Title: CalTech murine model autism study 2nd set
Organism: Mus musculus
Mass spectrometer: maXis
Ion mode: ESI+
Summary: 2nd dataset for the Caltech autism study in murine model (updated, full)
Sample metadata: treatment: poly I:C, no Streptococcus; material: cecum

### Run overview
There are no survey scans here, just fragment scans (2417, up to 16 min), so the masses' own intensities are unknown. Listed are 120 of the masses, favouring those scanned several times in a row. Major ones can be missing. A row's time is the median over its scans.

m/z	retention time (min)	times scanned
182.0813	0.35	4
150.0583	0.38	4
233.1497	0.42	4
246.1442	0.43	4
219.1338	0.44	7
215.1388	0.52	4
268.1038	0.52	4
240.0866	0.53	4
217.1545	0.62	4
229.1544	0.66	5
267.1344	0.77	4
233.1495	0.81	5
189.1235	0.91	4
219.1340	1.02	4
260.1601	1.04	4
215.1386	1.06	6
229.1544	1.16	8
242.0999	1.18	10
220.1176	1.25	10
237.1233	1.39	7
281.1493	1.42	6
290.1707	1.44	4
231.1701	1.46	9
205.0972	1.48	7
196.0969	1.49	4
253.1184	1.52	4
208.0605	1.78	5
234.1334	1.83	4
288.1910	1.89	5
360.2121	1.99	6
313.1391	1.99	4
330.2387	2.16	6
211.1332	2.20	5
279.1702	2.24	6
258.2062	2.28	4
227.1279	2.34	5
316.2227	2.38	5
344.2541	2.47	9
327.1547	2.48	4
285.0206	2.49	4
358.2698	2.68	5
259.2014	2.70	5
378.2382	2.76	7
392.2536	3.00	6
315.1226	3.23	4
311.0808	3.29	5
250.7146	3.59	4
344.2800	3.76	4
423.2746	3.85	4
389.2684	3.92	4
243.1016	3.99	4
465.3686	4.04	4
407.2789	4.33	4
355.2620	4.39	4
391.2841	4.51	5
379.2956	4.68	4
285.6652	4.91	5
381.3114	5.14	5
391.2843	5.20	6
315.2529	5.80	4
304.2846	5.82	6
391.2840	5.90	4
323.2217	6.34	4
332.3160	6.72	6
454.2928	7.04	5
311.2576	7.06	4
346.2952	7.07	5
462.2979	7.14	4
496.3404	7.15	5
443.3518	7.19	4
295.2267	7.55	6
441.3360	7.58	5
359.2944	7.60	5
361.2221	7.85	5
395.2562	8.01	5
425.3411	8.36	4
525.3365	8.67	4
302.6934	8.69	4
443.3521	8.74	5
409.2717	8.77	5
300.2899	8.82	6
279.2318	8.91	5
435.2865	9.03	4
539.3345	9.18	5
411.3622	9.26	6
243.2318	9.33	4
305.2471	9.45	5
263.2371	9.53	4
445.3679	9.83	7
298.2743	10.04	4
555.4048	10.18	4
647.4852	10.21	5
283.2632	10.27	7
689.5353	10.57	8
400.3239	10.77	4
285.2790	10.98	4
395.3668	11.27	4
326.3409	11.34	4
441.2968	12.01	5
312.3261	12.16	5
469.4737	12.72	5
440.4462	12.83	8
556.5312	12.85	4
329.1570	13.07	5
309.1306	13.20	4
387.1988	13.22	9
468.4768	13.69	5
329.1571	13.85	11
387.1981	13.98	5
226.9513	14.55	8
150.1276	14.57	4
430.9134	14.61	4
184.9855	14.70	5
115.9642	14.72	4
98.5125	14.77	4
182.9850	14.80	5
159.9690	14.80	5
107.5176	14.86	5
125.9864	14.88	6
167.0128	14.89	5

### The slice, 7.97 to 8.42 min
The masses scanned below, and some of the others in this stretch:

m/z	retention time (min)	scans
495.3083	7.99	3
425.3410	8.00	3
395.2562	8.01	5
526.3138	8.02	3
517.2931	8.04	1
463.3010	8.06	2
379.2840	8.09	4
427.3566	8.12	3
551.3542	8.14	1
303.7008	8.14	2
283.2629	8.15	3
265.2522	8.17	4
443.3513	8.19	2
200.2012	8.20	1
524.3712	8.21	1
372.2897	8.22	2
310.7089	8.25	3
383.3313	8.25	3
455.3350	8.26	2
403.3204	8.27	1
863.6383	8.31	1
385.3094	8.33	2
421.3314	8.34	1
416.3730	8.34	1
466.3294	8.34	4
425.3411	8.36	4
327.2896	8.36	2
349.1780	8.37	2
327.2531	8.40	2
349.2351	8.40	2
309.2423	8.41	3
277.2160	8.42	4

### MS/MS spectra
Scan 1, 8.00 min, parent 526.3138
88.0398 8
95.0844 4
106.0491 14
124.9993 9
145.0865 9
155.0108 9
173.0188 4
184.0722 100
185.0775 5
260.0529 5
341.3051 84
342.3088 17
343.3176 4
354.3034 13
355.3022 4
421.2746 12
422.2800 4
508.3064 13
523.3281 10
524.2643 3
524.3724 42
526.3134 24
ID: [M+H]+ of LPS 18:0, C24H48NO9P. Estimated probability 0.91.
Peak assignments:
- m/z 88.0398 C3H6NO2+
- m/z 106.0491 C3H8NO3+
- m/z 124.9993 C2H6O4P+
- m/z 145.0865 C7H13O3+
- m/z 155.0108 C3H8O5P+
- m/z 260.0529 C6H15NO8P+
- m/z 341.3051 C21H41O3+ (loss of C3H8NO6P)
- m/z 526.3134 precursor

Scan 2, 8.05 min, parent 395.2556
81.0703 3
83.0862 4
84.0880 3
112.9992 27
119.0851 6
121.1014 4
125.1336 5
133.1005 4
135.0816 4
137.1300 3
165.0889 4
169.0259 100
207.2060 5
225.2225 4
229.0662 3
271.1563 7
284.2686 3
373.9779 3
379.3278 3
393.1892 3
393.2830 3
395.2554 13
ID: Low-mass fragments fit 119.0851 C9H11+. Tentative formulas, best first: C19H40O6P+ 0.19.

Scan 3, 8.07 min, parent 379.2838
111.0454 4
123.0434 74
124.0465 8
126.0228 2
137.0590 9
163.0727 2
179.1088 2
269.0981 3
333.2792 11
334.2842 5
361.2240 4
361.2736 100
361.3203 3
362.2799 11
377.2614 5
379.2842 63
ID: Likely formula C23H38O4 ([M+H]+, ion C23H39O4+). Estimated probability 0.97.
Possible structures for C23H38O4 [M+H]+ (probability):
- 17-(3,5-dihydroxyphenyl)heptadecanoic acid, O=C(O)CCCCCCCCCCCCCCCCc1cc(O)cc(O)c1 (in silico), p=10%
- not listed, p=90%
Peak assignments:
- m/z 123.0434 C7H7O2+
- m/z 137.0590 C8H9O2+
- m/z 333.2792 C22H37O2+ (loss of CH2O2)
- m/z 361.2736 C23H37O3+ (loss of H2O)
- m/z 379.2842 precursor

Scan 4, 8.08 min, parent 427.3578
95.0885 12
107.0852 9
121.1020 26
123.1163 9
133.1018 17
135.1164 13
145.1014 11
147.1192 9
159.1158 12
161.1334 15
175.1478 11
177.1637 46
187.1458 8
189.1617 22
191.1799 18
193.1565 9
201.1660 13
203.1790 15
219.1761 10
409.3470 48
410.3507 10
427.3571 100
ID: The ion is C29H47O2+. Estimated probability 1.00.
Peak assignments:
- m/z 107.0852 C8H11+
- m/z 121.1020 C9H13+
- m/z 123.1163 C9H15+
- m/z 133.1018 C10H13+
- m/z 135.1164 C10H15+
- m/z 145.1014 C11H13+
- m/z 161.1334 C12H17+
- m/z 175.1478 C13H19+
- m/z 177.1637 C13H21+
- m/z 191.1799 C14H23+
- m/z 203.1790 C15H23+
- m/z 409.3470 C29H45O+ (loss of H2O)
- m/z 427.3571 precursor

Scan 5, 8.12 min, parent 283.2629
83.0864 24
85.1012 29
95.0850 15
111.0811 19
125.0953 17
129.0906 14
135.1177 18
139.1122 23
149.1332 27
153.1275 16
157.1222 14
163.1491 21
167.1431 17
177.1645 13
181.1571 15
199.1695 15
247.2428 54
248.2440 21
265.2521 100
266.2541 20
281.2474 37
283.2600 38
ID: The ion is C18H35O2+. Estimated probability 1.00. Class: Fatty Acyls.
Peak assignments:
- m/z 83.0864 C6H11+
- m/z 85.1012 C6H13+ (loss of C12H22O2)
- m/z 95.0850 C7H11+ (loss of C11H24O2)
- m/z 111.0811 C7H11O+ (loss of C11H24O)
- m/z 125.0953 C8H13O+ (loss of C10H22O)
- m/z 129.0906 C7H13O2+ (loss of C11H22)
- m/z 135.1177 C10H15+
- m/z 139.1122 C9H15O+ (loss of C9H20O)
- m/z 149.1332 C11H17+
- m/z 153.1275 C10H17O+ (loss of C8H18O)
- m/z 157.1222 C9H17O2+ (loss of C9H18)
- m/z 167.1431 C11H19O+ (loss of C7H16O)
- m/z 199.1695 C12H23O2+ (loss of C6H12)
- m/z 247.2428 C18H31+ (loss of 2 H2O)
- m/z 265.2521 C18H33O+ (loss of H2O)
- m/z 283.2600 precursor

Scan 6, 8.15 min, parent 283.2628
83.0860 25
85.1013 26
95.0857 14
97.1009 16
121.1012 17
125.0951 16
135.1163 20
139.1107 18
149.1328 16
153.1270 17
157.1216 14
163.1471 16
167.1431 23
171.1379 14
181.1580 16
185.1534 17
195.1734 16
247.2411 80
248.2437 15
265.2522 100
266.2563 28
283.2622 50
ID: The ion is C18H35O2+. Estimated probability 1.00.
Peak assignments:
- m/z 83.0860 C6H11+
- m/z 85.1013 C6H13+ (loss of C12H22O2)
- m/z 95.0857 C7H11+ (loss of C11H24O2)
- m/z 97.1009 C7H13+ (loss of C11H22O2)
- m/z 121.1012 C9H13+
- m/z 125.0951 C8H13O+ (loss of C10H22O)
- m/z 135.1163 C10H15+
- m/z 139.1107 C9H15O+ (loss of C9H20O)
- m/z 149.1328 C11H17+
- m/z 153.1270 C10H17O+ (loss of C8H18O)
- m/z 157.1216 C9H17O2+ (loss of C9H18)
- m/z 167.1431 C11H19O+ (loss of C7H16O)
- m/z 171.1379 C10H19O2+ (loss of C8H16)
- m/z 181.1580 C12H21O+ (loss of C6H14O)
- m/z 185.1534 C11H21O2+ (loss of C7H14)
- m/z 195.1734 C13H23O+ (loss of C5H12O)
- m/z 247.2411 C18H31+ (loss of 2 H2O)
- m/z 265.2522 C18H33O+ (loss of H2O)
- m/z 283.2622 precursor

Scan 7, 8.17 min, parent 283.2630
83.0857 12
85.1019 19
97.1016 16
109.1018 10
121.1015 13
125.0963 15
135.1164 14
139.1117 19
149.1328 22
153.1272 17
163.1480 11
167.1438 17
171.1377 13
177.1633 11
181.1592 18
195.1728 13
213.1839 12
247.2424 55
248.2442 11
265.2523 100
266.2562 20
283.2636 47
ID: The ion is C18H35O2+. Estimated probability 1.00.
Peak assignments:
- m/z 83.0857 C6H11+
- m/z 85.1019 C6H13+ (loss of C12H22O2)
- m/z 97.1016 C7H13+ (loss of C11H22O2)
- m/z 109.1018 C8H13+ (loss of C10H22O2)
- m/z 121.1015 C9H13+
- m/z 125.0963 C8H13O+ (loss of C10H22O)
- m/z 135.1164 C10H15+
- m/z 139.1117 C9H15O+ (loss of C9H20O)
- m/z 149.1328 C11H17+
- m/z 153.1272 C10H17O+ (loss of C8H18O)
- m/z 167.1438 C11H19O+ (loss of C7H16O)
- m/z 171.1377 C10H19O2+ (loss of C8H16)
- m/z 181.1592 C12H21O+ (loss of C6H14O)
- m/z 213.1839 C13H25O2+ (loss of C5H10)
- m/z 247.2424 C18H31+ (loss of 2 H2O)
- m/z 265.2523 C18H33O+ (loss of H2O)
- m/z 283.2636 precursor

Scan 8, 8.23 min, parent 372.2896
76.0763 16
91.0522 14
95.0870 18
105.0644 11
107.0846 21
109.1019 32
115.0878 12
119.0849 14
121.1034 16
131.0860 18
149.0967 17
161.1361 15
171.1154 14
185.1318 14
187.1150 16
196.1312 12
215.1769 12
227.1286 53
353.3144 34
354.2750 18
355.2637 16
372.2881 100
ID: The ion is C24H38NO2+.

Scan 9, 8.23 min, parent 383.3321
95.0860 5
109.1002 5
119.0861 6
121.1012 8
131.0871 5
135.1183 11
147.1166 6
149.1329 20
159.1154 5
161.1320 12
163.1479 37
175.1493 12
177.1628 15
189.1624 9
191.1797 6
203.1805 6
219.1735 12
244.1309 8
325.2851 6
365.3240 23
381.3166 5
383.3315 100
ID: The ion is C27H43O+.

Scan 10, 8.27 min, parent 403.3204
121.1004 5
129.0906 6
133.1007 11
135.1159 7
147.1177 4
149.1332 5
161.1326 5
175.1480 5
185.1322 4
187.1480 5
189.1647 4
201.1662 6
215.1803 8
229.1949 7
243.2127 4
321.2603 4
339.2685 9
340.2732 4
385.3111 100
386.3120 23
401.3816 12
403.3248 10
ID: Tentatively CCOC(=O)CCC(C)C1CCC2C3CC(O)C4CC(O)CCC4(C)C3CCC12C or a related isomer (C26H44O4, [M+H-H2O]+). Estimated probability 0.52. Class: Steroids and steroid derivatives.
Possible structures (probability):
- CCOC(=O)CCC(C)C1CCC2C3CC(O)C4CC(O)CCC4(C)C3CCC12C as [M+H-H2O]+, p=42%
- CCOC(=O)CCC(C)C1CCC2C3CC=C4CC(O)CCC4(C)C3CCC12C as [M+H]+, p=16%
- CCOC(=O)CCC(C)C1CCC2C3C(O)CC4CC(O)CCC4(C)C3CCC12C as [M+H-H2O]+, p=12%
- CCOC(=O)CCC(C)C1CCC2C3CCC4CC(O)CCC4(C)C3CC(O)C12C as [M+H-H2O]+, p=6%
- not listed, p=24%
Peak assignments:
- m/z 121.1004 C9H13+
- m/z 129.0906 C7H13O2+
- m/z 133.1007 C10H13+
- m/z 135.1159 C10H15+
- m/z 147.1177 C11H15+
- m/z 149.1332 C11H17+
- m/z 161.1326 C12H17+
- m/z 175.1480 C13H19+
- m/z 185.1322 C14H17+
- m/z 187.1480 C14H19+
- m/z 189.1647 C14H21+
- m/z 215.1803 C16H23+ (loss of C10H20O3)
- m/z 229.1949 C17H25+ (loss of C9H18O3)
- m/z 339.2685 C24H35O+
- m/z 385.3111 C26H41O2+ (loss of H2O)
- m/z 403.3248 precursor

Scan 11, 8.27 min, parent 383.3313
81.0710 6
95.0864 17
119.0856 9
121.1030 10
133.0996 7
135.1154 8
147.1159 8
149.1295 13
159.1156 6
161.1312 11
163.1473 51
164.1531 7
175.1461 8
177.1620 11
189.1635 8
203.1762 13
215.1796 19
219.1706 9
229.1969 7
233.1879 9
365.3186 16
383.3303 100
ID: Best ion formula, uncertain: C27H43O+. This scan alone may not settle the call.

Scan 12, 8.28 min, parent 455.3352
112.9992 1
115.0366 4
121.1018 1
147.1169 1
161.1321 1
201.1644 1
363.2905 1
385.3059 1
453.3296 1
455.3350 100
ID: Low-mass fragments fit 161.1321 C12H17+, 147.1169 C11H15+, 121.1018 C9H13+.

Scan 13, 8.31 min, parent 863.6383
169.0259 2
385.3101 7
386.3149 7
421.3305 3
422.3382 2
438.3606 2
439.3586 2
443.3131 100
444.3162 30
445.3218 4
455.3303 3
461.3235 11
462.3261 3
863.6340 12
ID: Elutes with scan 10, and the two masses fit one molecule, C26H44O4, as [M+H-H2O]+ there and [2M+Na]+ here. The ion is then C52H88NaO8+.
Peak assignments:
- m/z 385.3101 C26H41O2+
- m/z 443.3131 C26H44NaO4+
- m/z 461.3235 C26H46NaO5+
- m/z 863.6340 precursor

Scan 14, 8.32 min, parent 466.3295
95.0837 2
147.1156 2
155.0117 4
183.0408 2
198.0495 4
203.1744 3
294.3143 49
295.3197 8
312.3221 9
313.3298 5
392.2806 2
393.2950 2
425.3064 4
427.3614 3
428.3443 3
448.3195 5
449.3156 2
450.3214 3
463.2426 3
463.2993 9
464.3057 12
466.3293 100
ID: The ion is C23H49NO6P+.

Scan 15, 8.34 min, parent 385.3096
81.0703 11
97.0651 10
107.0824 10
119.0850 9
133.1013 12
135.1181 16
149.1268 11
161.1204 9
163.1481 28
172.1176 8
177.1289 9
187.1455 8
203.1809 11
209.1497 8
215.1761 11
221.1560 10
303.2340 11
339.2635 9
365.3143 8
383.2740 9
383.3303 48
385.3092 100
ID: Appears at about the same time as scan 10, and the two masses fit one molecule, C26H44O4, as [M+H-H2O]+ there and [M+H-2H2O]+ here. The ion is then C26H41O2+.

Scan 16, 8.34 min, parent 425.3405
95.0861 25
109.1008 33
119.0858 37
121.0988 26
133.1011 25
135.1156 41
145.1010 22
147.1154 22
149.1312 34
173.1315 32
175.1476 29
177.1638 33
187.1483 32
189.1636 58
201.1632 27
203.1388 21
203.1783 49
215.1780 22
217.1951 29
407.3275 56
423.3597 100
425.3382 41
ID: Best ion formula, uncertain: C29H45O2+.

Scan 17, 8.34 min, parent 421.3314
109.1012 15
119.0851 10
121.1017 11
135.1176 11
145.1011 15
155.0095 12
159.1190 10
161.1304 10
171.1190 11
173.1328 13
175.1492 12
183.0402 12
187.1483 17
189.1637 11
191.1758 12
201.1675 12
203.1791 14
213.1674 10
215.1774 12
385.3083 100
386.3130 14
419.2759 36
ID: Elutes with scan 10, and together they fit one molecule, C26H44O4, as [M+H-H2O]+ there and [M+H]+ here. That would make the ion C26H45O4+.

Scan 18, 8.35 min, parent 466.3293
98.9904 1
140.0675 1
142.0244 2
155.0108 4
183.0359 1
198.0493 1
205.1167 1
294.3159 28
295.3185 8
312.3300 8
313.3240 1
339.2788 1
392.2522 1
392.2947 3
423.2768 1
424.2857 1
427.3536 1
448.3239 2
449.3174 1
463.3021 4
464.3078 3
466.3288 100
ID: The ion is C23H49NO6P+. This scan alone may not settle the call. Estimated probability 0.91.
Peak assignments:
- m/z 155.0108 C3H8O5P+
- m/z 294.3159 C20H40N+ (loss of C3H9O6P)
- m/z 466.3288 precursor

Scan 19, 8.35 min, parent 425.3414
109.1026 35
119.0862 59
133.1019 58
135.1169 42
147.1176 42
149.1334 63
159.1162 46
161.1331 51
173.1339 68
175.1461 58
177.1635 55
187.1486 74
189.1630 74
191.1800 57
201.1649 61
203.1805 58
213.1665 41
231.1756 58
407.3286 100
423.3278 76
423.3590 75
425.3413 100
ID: Best ion formula, uncertain: C29H45O2+.

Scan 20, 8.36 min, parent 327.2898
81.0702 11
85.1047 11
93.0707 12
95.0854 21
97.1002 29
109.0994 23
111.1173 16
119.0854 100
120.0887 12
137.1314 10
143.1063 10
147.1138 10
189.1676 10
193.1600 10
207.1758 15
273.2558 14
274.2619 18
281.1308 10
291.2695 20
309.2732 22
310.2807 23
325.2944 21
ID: Best ion formula, uncertain: C20H39O3+.

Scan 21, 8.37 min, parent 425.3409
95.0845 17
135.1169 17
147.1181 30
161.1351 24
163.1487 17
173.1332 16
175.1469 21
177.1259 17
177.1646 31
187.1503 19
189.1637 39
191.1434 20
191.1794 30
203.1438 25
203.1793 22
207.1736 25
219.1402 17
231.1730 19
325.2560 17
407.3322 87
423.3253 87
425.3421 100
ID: Likely formula C29H44O2 ([M+H]+, ion C29H45O2+). Estimated probability 0.78.
Peak assignments:
- m/z 135.1169 C10H15+
- m/z 163.1487 C12H19+
- m/z 173.1332 C13H17+
- m/z 177.1646 C13H21+
- m/z 189.1637 C14H21+
- m/z 191.1434 C13H19O+
- m/z 191.1794 C14H23+
- m/z 203.1438 C14H19O+
- m/z 203.1793 C15H23+
- m/z 207.1736 C14H23O+
- m/z 407.3322 C29H43O+ (loss of H2O)
- m/z 425.3421 precursor

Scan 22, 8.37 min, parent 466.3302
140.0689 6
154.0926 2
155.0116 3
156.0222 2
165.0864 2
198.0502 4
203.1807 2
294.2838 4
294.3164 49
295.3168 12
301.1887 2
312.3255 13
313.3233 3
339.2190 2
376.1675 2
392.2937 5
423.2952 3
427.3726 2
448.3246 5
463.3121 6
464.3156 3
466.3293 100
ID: The ion is C23H49NO6P+. Estimated probability 0.98.
Peak assignments:
- m/z 294.3164 C20H40N+ (loss of C3H9O6P)
- m/z 312.3255 C20H42NO+ (loss of C3H7O5P)
- m/z 392.2937 C20H43NO4P+ (loss of C3H6O2)
- m/z 466.3293 precursor

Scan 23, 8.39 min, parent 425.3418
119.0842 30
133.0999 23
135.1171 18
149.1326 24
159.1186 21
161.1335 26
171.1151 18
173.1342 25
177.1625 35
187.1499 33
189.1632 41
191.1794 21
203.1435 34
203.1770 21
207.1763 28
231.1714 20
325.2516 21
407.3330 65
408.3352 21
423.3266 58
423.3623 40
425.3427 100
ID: The ion is C29H45O2+. This scan alone may not settle the call.

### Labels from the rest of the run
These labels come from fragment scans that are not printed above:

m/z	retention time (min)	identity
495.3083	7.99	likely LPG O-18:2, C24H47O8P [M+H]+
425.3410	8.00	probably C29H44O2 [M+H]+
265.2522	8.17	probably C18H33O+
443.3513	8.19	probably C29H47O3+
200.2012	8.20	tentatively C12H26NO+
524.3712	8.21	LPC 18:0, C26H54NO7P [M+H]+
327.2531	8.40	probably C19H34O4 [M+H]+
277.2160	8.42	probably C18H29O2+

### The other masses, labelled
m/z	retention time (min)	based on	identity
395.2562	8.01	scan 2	unknown
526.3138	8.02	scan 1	LPS 18:0, C24H48NO9P [M+H]+
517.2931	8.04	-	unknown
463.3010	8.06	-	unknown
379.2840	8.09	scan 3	probably C23H38O4 [M+H]+
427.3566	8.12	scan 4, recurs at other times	C29H47O2+ (perhaps background, or a peak's tail)
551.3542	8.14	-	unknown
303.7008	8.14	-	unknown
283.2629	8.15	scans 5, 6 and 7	C18H35O2+
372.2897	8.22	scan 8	probably C24H38NO2+
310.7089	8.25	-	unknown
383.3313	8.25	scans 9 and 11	probably C27H43O+
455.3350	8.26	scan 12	unknown
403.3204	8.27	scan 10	tentatively CCOC(=O)CCC(C)C1CCC2C3CC(O)C4CC(O)CCC4(C)C3CCC12C or an isomer, C26H44O4 [M+H-H2O]+
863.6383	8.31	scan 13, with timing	probably [2M+Na]+ of the molecule that gives 403.3204 (C26H44O4)
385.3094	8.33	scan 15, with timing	probably [M+H-2H2O]+ of the molecule that gives 403.3204 (C26H44O4)
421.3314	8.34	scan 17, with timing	probably [M+H]+ of the molecule that gives 403.3204 (C26H44O4)
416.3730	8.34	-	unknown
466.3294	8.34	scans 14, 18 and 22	probably C23H49NO6P+
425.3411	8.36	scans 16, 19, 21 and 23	probably C29H44O2 [M+H]+
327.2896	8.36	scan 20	tentatively C20H39O3+
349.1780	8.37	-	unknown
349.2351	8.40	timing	probably [M+Na]+ of the molecule that gives 327.2531 (C19H34O4)
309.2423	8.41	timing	probably [M+H-H2O]+ of the molecule that gives 327.2531 (C19H34O4)

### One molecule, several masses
- At 8.27 min, 4 masses probably come from one molecule, tentatively CCOC(=O)CCC(C)C1CCC2C3CC(O)C4CC(O)CCC4(C)C3CCC12C or an isomer (C26H44O4): 403.3204 [M+H-H2O]+, 421.3314 [M+H]+, 385.3094 [M+H-2H2O]+ and 863.6383 [2M+Na]+.
- At 8.40 min, 3 masses probably come from one molecule, C19H34O4: 327.2531 [M+H]+, 349.2351 [M+Na]+ and 309.2423 [M+H-H2O]+.